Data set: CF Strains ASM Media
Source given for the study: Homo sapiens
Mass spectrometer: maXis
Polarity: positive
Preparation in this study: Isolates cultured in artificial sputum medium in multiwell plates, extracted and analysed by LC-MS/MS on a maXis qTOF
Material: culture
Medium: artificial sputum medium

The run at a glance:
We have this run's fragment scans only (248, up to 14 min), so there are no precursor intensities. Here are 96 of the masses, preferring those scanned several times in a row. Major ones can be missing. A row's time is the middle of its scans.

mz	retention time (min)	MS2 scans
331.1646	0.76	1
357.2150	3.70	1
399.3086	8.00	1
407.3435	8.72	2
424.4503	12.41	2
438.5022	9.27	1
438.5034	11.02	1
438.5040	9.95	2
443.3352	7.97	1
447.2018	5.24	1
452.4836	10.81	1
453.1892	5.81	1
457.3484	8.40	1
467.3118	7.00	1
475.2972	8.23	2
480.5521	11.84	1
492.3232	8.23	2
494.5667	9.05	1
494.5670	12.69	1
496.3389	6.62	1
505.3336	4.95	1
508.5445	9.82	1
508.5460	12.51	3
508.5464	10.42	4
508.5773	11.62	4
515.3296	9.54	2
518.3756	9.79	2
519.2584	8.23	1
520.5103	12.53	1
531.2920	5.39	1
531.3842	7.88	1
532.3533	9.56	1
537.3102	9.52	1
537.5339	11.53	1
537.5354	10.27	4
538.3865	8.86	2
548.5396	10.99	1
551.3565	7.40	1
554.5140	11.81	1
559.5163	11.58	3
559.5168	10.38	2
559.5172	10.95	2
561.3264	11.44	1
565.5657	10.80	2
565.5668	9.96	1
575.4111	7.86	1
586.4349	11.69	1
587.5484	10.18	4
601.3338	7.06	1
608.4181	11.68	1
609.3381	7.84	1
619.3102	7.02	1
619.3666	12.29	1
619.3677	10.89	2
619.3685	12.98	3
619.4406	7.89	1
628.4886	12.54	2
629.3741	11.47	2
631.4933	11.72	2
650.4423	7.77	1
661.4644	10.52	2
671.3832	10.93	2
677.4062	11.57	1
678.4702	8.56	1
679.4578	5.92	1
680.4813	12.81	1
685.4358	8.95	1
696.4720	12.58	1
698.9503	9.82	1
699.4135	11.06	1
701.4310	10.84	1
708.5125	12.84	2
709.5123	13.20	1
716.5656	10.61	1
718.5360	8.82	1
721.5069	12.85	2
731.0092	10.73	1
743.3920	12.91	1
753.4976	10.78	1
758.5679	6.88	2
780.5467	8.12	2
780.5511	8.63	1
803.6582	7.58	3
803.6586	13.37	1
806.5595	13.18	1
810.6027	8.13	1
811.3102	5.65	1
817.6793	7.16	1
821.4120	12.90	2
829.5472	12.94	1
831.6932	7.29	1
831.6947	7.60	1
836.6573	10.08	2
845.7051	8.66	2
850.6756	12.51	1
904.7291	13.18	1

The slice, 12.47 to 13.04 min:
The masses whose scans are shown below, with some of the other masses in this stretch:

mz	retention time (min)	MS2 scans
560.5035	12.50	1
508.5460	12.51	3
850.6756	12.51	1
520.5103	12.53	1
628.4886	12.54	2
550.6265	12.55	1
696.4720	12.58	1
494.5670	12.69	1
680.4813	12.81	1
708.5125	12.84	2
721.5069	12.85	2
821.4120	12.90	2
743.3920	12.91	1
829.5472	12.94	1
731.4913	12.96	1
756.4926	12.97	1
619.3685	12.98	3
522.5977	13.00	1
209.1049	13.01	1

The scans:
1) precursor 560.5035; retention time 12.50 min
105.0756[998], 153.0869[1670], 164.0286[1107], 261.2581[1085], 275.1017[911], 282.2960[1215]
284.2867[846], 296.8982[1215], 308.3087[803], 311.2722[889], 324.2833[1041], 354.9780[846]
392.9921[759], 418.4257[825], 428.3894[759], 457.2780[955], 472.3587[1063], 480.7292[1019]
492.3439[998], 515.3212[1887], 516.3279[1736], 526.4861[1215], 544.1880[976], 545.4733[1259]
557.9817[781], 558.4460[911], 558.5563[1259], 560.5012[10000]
The ion is C34H67NNaO3+. Another ion of the same compound would help confirm this.

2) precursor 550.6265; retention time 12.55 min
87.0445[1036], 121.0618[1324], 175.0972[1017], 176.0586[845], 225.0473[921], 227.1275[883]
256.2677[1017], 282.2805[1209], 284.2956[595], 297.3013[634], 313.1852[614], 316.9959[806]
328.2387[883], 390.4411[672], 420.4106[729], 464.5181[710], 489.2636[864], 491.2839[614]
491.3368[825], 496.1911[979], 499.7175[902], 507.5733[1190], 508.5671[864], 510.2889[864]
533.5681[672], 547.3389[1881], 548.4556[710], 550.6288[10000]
Tentative composition C38H80N+. This scan alone may not settle the call.

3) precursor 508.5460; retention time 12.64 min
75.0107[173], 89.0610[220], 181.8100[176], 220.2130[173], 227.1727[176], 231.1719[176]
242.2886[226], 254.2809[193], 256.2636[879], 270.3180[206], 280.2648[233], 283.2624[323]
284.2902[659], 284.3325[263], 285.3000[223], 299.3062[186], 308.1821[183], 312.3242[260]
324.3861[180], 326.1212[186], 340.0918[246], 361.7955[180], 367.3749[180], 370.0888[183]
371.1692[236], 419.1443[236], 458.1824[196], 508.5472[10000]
Tentative composition C34H70NO+.

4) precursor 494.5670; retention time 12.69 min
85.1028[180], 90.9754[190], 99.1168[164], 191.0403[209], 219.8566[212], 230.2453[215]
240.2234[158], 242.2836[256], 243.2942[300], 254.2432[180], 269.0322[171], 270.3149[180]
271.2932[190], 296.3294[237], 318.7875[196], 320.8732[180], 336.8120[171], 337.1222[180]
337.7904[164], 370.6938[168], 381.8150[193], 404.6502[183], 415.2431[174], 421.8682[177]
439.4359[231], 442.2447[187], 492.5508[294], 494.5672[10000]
Tentative composition C34H72N+.

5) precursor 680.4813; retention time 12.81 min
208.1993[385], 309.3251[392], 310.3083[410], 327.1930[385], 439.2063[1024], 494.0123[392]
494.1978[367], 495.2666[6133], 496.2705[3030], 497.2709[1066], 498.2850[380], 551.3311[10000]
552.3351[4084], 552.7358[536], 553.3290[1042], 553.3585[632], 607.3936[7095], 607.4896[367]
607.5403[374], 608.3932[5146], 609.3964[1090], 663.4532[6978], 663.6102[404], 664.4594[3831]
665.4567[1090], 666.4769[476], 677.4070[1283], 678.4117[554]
[M+NH4]+ of C42H63O4P, probably Tris(2,4-di-tert-butylphenyl)phosphate, CC(C)(C)c1ccc(OP(=O)(Oc2ccc(C(C)(C)C)cc2C(C)(C)C)Oc2ccc(C(C)(C)C)cc2C(C)(C)C)c(C(C)(C)C)c1.
Candidates for C42H63O4P [M+NH4]+, with the chance of each: Tris(2,4-di-tert-butylphenyl)phosphate, CC(C)(C)c1ccc(OP(=O)(Oc2ccc(C(C)(C)C)cc2C(C)(C)C)Oc2ccc(C(C)(C)C)cc2C(C)(C)C)c(C(C)(C)C)c1: 0.81 | something else: 0.19
Peak assignments: 663.4532 = C42H64O4P+ loss of NH3 | 607.3936 = C38H56O4P+ loss of C4H11N | 551.3311 = C34H48O4P+ | 495.2666 = C30H40O4P+ | 439.2063 = C26H32O4P+ | 310.3083 = C20H40NO+

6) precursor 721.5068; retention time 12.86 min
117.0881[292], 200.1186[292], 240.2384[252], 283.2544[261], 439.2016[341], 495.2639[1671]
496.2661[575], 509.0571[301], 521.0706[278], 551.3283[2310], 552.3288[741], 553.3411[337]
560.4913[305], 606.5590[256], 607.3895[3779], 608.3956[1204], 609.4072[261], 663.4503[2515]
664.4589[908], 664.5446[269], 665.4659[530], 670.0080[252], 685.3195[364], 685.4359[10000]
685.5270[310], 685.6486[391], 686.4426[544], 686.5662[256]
Tentative composition C44H70N2O4P+. Another ion of the same compound would help confirm this.

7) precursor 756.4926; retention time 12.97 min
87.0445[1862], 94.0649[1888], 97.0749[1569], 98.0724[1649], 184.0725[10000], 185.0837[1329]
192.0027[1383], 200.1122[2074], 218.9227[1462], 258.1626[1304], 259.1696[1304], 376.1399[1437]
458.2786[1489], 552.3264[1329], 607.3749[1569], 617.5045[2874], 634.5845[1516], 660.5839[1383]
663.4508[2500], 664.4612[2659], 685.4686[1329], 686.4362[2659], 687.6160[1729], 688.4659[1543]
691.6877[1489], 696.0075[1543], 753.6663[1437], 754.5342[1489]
Low-mass fragments fit 94.0649 C6H8N+, 87.0445 C4H7O2+.

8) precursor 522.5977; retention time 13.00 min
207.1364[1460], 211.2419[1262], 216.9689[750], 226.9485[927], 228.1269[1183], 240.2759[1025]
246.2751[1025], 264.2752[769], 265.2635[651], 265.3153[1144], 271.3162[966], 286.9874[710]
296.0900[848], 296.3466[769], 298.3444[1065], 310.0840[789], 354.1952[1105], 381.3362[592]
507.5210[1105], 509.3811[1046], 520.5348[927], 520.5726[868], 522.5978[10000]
Tentative composition C36H76N+.

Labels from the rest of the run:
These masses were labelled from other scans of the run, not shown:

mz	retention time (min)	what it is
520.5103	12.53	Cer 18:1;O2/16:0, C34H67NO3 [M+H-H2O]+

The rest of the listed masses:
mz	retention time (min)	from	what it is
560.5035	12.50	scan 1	probably C34H67NNaO3+
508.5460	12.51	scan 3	tentatively C34H70NO+
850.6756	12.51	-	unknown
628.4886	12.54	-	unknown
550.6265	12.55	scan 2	tentatively C38H80N+
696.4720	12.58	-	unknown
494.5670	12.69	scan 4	tentatively C34H72N+
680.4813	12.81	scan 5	likely Tris(2,4-di-tert-butylphenyl)phosphate, C42H63O4P [M+NH4]+, usually a lab contaminant
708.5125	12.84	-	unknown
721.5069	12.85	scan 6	tentatively C44H70N2O4P+
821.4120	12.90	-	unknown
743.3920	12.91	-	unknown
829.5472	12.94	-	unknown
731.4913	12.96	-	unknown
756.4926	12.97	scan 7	unknown
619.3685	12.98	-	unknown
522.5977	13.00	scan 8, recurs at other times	tentatively C36H76N+ (perhaps background, or a peak's tail)
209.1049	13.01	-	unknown